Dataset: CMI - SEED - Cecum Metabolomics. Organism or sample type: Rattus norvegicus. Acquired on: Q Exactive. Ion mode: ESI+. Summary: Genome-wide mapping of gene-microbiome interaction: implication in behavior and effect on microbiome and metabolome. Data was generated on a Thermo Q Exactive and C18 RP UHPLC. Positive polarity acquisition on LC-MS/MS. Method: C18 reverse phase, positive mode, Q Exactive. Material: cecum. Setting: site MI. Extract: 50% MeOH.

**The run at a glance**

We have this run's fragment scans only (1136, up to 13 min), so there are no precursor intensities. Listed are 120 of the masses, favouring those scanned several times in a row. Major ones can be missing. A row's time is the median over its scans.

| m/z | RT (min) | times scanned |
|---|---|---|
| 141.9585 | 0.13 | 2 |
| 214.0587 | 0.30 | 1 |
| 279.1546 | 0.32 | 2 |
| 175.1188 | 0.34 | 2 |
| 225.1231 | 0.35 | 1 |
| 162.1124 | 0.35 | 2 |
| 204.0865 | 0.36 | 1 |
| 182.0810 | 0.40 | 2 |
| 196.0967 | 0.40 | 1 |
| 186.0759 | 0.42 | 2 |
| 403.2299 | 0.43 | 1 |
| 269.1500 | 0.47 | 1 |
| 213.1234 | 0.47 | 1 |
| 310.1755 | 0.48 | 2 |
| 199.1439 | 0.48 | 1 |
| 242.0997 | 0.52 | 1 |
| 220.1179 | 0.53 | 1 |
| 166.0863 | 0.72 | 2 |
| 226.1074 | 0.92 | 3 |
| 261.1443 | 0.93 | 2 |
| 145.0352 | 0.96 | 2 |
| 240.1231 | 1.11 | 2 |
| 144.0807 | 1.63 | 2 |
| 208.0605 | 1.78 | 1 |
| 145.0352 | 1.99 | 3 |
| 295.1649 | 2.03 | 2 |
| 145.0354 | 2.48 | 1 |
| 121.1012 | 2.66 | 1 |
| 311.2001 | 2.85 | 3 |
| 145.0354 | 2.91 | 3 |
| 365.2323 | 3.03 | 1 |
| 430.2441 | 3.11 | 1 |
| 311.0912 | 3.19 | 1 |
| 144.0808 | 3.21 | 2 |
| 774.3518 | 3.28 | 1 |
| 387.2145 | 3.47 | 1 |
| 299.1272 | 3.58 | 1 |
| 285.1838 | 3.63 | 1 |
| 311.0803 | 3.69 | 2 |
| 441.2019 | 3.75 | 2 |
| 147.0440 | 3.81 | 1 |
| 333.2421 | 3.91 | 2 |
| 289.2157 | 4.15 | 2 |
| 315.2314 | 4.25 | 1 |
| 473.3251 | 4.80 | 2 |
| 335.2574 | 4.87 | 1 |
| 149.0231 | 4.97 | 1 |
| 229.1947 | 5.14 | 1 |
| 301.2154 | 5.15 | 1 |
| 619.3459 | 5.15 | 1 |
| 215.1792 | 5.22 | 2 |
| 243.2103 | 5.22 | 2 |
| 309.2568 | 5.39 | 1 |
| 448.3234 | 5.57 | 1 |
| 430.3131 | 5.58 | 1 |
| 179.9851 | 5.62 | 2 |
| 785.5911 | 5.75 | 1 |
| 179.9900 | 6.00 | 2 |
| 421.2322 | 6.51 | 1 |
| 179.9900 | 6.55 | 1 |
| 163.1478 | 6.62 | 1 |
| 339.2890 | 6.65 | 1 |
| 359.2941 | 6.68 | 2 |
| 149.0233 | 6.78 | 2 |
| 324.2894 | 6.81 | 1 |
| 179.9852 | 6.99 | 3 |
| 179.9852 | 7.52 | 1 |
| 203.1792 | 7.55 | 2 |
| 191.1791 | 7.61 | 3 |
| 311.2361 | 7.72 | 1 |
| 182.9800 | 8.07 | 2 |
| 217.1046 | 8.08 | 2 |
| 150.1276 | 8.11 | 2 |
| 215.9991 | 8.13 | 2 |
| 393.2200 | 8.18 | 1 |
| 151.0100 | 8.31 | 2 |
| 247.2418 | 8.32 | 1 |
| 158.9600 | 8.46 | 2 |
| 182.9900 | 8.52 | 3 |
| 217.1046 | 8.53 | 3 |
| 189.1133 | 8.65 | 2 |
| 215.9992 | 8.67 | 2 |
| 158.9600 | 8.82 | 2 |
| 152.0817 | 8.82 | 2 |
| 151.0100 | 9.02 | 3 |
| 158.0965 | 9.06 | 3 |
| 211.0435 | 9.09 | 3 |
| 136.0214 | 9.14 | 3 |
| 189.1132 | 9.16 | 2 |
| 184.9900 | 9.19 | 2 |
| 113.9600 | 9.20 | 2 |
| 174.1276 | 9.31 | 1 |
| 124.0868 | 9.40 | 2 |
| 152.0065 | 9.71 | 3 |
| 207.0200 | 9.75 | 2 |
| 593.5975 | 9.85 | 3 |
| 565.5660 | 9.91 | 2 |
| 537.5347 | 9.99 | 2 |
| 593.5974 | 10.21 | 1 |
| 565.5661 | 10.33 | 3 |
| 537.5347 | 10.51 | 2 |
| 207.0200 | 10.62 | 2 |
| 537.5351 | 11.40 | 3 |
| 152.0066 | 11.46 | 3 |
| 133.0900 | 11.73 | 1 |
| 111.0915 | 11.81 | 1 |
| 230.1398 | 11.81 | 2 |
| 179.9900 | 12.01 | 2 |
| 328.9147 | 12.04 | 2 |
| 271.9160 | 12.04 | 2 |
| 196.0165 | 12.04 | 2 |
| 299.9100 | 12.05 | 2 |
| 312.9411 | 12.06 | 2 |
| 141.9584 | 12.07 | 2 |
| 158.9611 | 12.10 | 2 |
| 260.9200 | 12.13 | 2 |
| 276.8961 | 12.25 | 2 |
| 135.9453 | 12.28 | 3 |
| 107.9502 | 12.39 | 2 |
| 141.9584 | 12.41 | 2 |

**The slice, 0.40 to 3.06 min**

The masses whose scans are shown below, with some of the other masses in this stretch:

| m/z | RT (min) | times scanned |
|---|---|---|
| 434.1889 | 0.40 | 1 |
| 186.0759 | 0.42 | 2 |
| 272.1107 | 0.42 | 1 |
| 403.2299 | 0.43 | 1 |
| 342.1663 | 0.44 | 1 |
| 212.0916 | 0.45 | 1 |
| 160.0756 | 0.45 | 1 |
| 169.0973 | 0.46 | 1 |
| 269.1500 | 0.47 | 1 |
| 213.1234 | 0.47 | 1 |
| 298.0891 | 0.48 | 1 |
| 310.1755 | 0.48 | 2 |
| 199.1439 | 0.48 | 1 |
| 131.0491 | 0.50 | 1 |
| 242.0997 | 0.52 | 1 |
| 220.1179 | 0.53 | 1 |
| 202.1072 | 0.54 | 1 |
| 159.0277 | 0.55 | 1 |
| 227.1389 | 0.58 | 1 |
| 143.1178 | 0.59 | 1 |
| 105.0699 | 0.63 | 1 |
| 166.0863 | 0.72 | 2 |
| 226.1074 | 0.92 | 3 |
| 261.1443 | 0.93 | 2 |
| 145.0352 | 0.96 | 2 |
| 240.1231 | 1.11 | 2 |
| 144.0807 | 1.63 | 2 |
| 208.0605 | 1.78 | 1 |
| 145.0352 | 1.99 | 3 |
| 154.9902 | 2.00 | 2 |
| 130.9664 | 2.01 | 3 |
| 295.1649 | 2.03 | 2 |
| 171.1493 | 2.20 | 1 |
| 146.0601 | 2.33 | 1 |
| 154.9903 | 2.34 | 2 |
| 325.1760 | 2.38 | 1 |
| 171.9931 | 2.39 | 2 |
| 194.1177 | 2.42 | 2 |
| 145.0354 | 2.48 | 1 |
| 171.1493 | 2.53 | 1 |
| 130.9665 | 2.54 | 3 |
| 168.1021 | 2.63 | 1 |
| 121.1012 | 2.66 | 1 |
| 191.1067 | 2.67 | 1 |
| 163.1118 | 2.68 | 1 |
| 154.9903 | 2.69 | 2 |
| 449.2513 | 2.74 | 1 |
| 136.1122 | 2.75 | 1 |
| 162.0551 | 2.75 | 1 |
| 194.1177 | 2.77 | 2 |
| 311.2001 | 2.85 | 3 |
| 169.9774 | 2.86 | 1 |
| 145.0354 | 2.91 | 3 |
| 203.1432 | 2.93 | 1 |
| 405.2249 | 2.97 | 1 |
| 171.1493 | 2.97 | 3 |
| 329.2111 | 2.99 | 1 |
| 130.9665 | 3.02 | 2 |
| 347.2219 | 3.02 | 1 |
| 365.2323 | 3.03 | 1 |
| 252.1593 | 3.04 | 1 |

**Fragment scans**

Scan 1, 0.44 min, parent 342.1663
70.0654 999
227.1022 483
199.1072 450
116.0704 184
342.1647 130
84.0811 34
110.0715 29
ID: [M+H]+ of C15H23N3O6; probably Pro-Glu-Pro, O=C(O)CCC(NC(=O)C1CCCN1)C(=O)N1CCCC1C(=O)O or a near isomer. Confidence 0.73.

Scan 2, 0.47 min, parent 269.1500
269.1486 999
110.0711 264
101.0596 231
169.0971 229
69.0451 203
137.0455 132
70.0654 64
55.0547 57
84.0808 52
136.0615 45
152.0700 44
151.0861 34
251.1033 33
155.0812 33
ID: Fragments with one fitting formula: 169.0971 C8H13N2O2+, 110.0711 C5H8N3+, 101.0596 C5H9O2+, 70.0654 C4H8N+, 69.0451 C3H5N2+.

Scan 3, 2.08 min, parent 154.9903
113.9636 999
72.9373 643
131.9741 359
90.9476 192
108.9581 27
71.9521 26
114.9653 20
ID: Likely inorganic or metal-containing ion. Confidence 0.80.

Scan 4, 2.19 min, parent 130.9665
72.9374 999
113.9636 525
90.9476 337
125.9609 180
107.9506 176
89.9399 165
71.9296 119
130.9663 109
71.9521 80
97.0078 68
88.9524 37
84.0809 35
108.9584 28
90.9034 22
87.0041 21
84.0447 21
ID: Likely inorganic or metal-containing ion. Confidence 0.80.

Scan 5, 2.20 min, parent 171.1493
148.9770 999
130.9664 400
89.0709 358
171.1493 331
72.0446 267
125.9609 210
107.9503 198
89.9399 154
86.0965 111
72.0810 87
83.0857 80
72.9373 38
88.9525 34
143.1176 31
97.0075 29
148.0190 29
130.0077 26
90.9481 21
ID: Peaks explained: 89.0709 C3H9N2O+, 86.0965 C5H12N+, 72.0810 C4H10N+, 72.0446 C3H6NO+. Best ion formula, uncertain: C9H19N2O+. Much of the strong signal is not assigned to this ion.

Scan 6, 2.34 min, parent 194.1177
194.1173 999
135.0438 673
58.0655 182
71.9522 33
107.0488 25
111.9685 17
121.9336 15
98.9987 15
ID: Precursor loses C3H9N to 135.0438. Fragment formulas: 135.0438 C8H7O2+, 58.0655 C3H8N+. [M]+ of C11H16NO2; best candidate, uncertain: (4-carboxyphenyl)methyl-trimethylazanium, C[N+](C)(C)Cc1ccc(C(=O)O)cc1. Confidence 0.58.
Chance of each structure for C11H16NO2 [M]+: (4-carboxyphenyl)methyl-trimethylazanium, C[N+](C)(C)Cc1ccc(C(=O)O)cc1 (58%); (3-carboxyphenyl)methyl-trimethylazanium, C[N+](C)(C)Cc1cccc(C(=O)O)c1 (6%); not listed (36%)

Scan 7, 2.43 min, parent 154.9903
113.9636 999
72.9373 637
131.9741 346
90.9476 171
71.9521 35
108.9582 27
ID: Likely inorganic or metal-containing ion. Confidence 0.80.

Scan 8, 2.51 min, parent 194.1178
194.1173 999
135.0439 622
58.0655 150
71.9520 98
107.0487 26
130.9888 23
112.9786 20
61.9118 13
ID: Precursor loses C3H9N to 135.0439. [M]+ of C11H16NO2; best candidate, uncertain: (4-carboxyphenyl)methyl-trimethylazanium, C[N+](C)(C)Cc1ccc(C(=O)O)cc1. Confidence 0.57.
Chance of each structure for C11H16NO2 [M]+: (4-carboxyphenyl)methyl-trimethylazanium, C[N+](C)(C)Cc1ccc(C(=O)O)cc1 (57%); (3-carboxyphenyl)methyl-trimethylazanium, C[N+](C)(C)Cc1cccc(C(=O)O)c1 (6%); not listed (37%)

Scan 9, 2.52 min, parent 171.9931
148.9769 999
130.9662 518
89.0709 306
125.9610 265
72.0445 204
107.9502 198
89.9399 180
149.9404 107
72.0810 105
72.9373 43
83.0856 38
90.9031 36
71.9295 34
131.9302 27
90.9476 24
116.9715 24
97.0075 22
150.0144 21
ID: Likely inorganic or metal-containing ion. Confidence 0.80.

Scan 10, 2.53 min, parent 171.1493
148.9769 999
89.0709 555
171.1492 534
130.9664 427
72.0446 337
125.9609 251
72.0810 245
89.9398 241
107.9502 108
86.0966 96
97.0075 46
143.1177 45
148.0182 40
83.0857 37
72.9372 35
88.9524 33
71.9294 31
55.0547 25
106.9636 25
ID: Assigned ions: 143.1177 C7H15N2O+, 89.0709 C3H9N2O+, 86.0966 C5H12N+, 72.0810 C4H10N+, 72.0446 C3H6NO+. Best ion formula, uncertain: C9H19N2O+. Much of the strong signal is not assigned to this ion.

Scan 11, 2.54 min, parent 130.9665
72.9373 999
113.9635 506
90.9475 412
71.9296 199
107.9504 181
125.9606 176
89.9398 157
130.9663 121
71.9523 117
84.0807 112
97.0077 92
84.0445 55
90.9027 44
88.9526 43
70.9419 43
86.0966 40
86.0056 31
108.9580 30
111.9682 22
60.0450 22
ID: Likely inorganic or metal-containing ion. Confidence 0.80.

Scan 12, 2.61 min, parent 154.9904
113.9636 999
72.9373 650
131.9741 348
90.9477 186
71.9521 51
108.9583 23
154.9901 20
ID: Likely inorganic or metal-containing ion. Confidence 0.80.

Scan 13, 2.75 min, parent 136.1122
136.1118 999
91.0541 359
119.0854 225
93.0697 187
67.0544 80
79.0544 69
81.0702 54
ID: Fragments: 119.0854 C9H11+, 93.0697 C7H9+, 91.0541 C7H7+. Ion formula C9H14N+; adduct and structure open. Confidence 1.00.

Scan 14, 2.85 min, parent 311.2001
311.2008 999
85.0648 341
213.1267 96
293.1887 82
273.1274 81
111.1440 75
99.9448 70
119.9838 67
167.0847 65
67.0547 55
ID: Precursor loses H2O to 293.1887. Fragment formulas: 293.1887 C21H25O+, 213.1267 C15H17O+, 85.0648 C5H9O+. C21H27O2+; most likely C21H26O2 as [M+H]+. No structure assigned. Confidence 0.70.

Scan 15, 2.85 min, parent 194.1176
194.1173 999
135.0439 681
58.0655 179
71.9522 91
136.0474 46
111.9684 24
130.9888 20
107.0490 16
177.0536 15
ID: Precursor loses C3H9N to 135.0439. Fragments: 135.0439 C8H7O2+, 58.0655 C3H8N+. [M]+ of C11H16NO2; best candidate, uncertain: (4-carboxyphenyl)methyl-trimethylazanium, C[N+](C)(C)Cc1ccc(C(=O)O)cc1. Confidence 0.57.
Chance of each structure for C11H16NO2 [M]+: (4-carboxyphenyl)methyl-trimethylazanium, C[N+](C)(C)Cc1ccc(C(=O)O)cc1 (57%); (3-carboxyphenyl)methyl-trimethylazanium, C[N+](C)(C)Cc1cccc(C(=O)O)c1 (6%); not listed (37%)

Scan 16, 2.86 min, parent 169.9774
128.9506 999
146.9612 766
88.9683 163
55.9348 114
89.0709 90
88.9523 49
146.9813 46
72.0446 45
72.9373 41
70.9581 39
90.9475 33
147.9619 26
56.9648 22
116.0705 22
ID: Likely inorganic or metal-containing ion. Confidence 0.80.

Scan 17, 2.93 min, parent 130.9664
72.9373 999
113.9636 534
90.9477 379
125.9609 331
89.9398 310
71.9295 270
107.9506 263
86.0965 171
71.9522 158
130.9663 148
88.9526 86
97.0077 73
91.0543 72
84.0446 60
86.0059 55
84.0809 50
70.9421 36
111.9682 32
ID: Likely inorganic or metal-containing ion. Confidence 0.80.

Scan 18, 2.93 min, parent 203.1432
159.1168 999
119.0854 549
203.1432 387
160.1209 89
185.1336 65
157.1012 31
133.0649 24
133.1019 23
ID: Ion formula C14H19O+; adduct and structure open. Confidence 0.99.

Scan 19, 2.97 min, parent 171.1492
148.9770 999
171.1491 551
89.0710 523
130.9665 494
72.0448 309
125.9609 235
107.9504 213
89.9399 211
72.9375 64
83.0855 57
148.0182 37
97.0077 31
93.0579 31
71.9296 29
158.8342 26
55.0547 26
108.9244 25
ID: Assigned product ions: 89.0710 C3H9N2O+, 83.0855 C6H11+, 72.0448 C3H6NO+. Best ion formula, uncertain: C9H19N2O+. Much of the strong signal is not assigned to this ion.

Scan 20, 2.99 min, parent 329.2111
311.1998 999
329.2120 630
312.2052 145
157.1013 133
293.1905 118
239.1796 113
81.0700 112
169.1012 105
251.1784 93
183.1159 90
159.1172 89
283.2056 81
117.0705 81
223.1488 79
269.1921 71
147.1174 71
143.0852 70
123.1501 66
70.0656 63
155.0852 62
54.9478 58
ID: Fragment formulas: 311.1998 C21H27O2+, 293.1905 C21H25O+, 239.1796 C18H23+, 169.1012 C13H13+, 157.1013 C12H13+, 81.0700 C6H9+. Ion formula C21H29O3+; adduct and structure open. Confidence 1.00.

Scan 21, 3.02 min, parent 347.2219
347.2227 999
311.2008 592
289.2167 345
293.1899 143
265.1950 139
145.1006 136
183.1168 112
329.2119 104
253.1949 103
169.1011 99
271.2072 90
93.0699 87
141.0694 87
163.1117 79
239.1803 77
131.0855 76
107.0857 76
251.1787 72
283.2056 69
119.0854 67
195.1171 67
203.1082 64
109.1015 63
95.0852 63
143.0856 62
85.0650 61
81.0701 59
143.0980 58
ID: Assigned ions: 311.2008 C21H27O2+, 293.1899 C21H25O+, 289.2167 C19H29O2+. Ion formula C21H31O4+; adduct and structure open. Confidence 1.00.

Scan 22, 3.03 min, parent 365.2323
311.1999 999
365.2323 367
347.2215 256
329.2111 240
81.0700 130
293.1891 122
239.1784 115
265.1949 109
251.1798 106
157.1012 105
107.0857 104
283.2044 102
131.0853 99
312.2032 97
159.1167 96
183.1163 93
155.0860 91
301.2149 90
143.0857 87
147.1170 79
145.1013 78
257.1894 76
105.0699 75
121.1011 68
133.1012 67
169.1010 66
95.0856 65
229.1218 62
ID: Assigned product ions: 347.2215 C21H31O4+, 329.2111 C21H29O3+, 311.1999 C21H27O2+, 293.1891 C21H25O+, 239.1784 C18H23+, 81.0700 C6H9+. C21H33O5+; most likely C21H32O5 as [M+H]+. No structure assigned. Confidence 0.86.
Chance of each structure for C21H32O5 [M+H]+: 3a,11b,21-Trihydroxy-20-oxo-5b-pregnan-18-al, CC12CCC(O)CC1CCC1C2C(O)CC2(C=O)C(C(=O)CO)CCC12 (27%); Tetrahydrocortisone, CC12CCC(O)CC1CCC1C2C(=O)CC2(C)C1CCC2(O)C(=O)CO (16%); Tetrahydroaldosterone, CC12CCC(O)CC1CCC1C2C2CC3(C(O)O2)C(C(=O)CO)CCC13 (5%); not listed (52%)

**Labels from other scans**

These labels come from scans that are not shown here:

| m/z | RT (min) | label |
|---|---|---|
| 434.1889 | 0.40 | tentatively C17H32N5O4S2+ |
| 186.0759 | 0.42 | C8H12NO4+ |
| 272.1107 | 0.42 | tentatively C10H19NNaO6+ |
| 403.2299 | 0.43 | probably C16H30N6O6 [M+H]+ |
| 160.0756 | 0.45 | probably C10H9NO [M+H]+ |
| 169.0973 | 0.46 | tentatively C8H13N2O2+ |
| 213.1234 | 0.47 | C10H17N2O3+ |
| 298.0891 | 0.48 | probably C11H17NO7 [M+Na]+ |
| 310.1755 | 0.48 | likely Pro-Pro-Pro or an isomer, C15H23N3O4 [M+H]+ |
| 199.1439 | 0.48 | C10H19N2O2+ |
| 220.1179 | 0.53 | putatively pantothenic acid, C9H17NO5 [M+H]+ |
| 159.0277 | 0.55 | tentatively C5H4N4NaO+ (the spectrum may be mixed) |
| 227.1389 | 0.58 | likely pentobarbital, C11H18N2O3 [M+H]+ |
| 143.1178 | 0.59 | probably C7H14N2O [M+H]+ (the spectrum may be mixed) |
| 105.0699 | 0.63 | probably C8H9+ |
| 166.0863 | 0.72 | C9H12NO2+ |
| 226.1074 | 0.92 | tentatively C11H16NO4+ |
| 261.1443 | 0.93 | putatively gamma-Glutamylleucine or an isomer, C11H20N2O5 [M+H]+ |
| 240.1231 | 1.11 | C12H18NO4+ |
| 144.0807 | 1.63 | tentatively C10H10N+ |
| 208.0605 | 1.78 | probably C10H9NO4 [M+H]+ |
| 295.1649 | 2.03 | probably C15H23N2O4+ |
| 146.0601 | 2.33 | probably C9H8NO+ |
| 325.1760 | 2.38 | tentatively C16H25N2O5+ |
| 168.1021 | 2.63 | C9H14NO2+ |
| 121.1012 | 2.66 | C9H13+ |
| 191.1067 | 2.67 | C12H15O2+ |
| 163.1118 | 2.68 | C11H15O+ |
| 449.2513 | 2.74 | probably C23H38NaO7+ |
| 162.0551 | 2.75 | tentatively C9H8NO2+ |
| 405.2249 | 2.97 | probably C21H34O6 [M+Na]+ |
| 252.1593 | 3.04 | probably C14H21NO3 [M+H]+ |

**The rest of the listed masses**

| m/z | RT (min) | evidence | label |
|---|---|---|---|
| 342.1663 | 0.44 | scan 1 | likely Pro-Glu-Pro or an isomer, C15H23N3O6 [M+H]+ |
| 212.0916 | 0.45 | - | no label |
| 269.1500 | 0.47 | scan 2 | no label |
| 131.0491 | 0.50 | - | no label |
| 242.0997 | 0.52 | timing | probably [M+Na]+ of the molecule that gives 220.1179 (putatively pantothenic acid) |
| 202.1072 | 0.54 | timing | probably [M+H-H2O]+ of the molecule that gives 220.1179 (putatively pantothenic acid) |
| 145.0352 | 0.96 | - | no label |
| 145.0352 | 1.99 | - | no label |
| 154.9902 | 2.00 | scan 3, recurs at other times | probably an inorganic or metal-containing ion (perhaps background, or a peak's tail) |
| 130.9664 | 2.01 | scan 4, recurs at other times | probably an inorganic or metal-containing ion (perhaps background, or a peak's tail) |
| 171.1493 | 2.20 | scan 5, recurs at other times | tentatively C9H19N2O+ (the spectrum may be mixed) (perhaps background, or a peak's tail) |
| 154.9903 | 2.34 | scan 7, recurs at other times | probably an inorganic or metal-containing ion (perhaps background, or a peak's tail) |
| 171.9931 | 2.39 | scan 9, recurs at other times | probably an inorganic or metal-containing ion (perhaps background, or a peak's tail) |
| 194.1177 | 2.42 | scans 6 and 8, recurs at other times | tentatively (4-carboxyphenyl)methyl-trimethylazanium, C11H16NO2 [M]+, usually a lab contaminant (perhaps background, or a peak's tail) |
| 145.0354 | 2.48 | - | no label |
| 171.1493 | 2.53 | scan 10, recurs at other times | tentatively C9H19N2O+ (the spectrum may be mixed) (perhaps background, or a peak's tail) |
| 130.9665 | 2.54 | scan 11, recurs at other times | probably an inorganic or metal-containing ion (perhaps background, or a peak's tail) |
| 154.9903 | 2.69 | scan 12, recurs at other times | probably an inorganic or metal-containing ion (perhaps background, or a peak's tail) |
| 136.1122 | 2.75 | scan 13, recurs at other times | C9H14N+ (perhaps background, or a peak's tail) |
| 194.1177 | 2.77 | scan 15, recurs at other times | tentatively (4-carboxyphenyl)methyl-trimethylazanium, C11H16NO2 [M]+, usually a lab contaminant (perhaps background, or a peak's tail) |
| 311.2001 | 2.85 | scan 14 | probably C21H26O2 [M+H]+ |
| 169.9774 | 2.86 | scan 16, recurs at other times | probably an inorganic or metal-containing ion (perhaps background, or a peak's tail) |
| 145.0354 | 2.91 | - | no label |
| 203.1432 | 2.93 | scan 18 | C14H19O+ |
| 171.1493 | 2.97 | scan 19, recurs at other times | tentatively C9H19N2O+ (the spectrum may be mixed) (perhaps background, or a peak's tail) |
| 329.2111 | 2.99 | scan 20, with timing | probably [M+H-2H2O]+ of the molecule that gives 365.2323 (C21H32O5) |
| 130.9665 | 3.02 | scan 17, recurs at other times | probably an inorganic or metal-containing ion (perhaps background, or a peak's tail) |
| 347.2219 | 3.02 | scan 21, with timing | probably [M+H-H2O]+ of the molecule that gives 365.2323 (C21H32O5) |
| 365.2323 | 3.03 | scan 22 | probably C21H32O5 [M+H]+ |

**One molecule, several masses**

- At 0.53 min, 3 masses probably come from one molecule, putatively pantothenic acid (C9H17NO5): 220.1179 [M+H]+, 242.0997 [M+Na]+ and 202.1072 [M+H-H2O]+.
- At 3.03 min, 3 masses probably come from one molecule, C21H32O5: 365.2323 [M+H]+, 347.2219 [M+H-H2O]+ and 329.2111 [M+H-2H2O]+.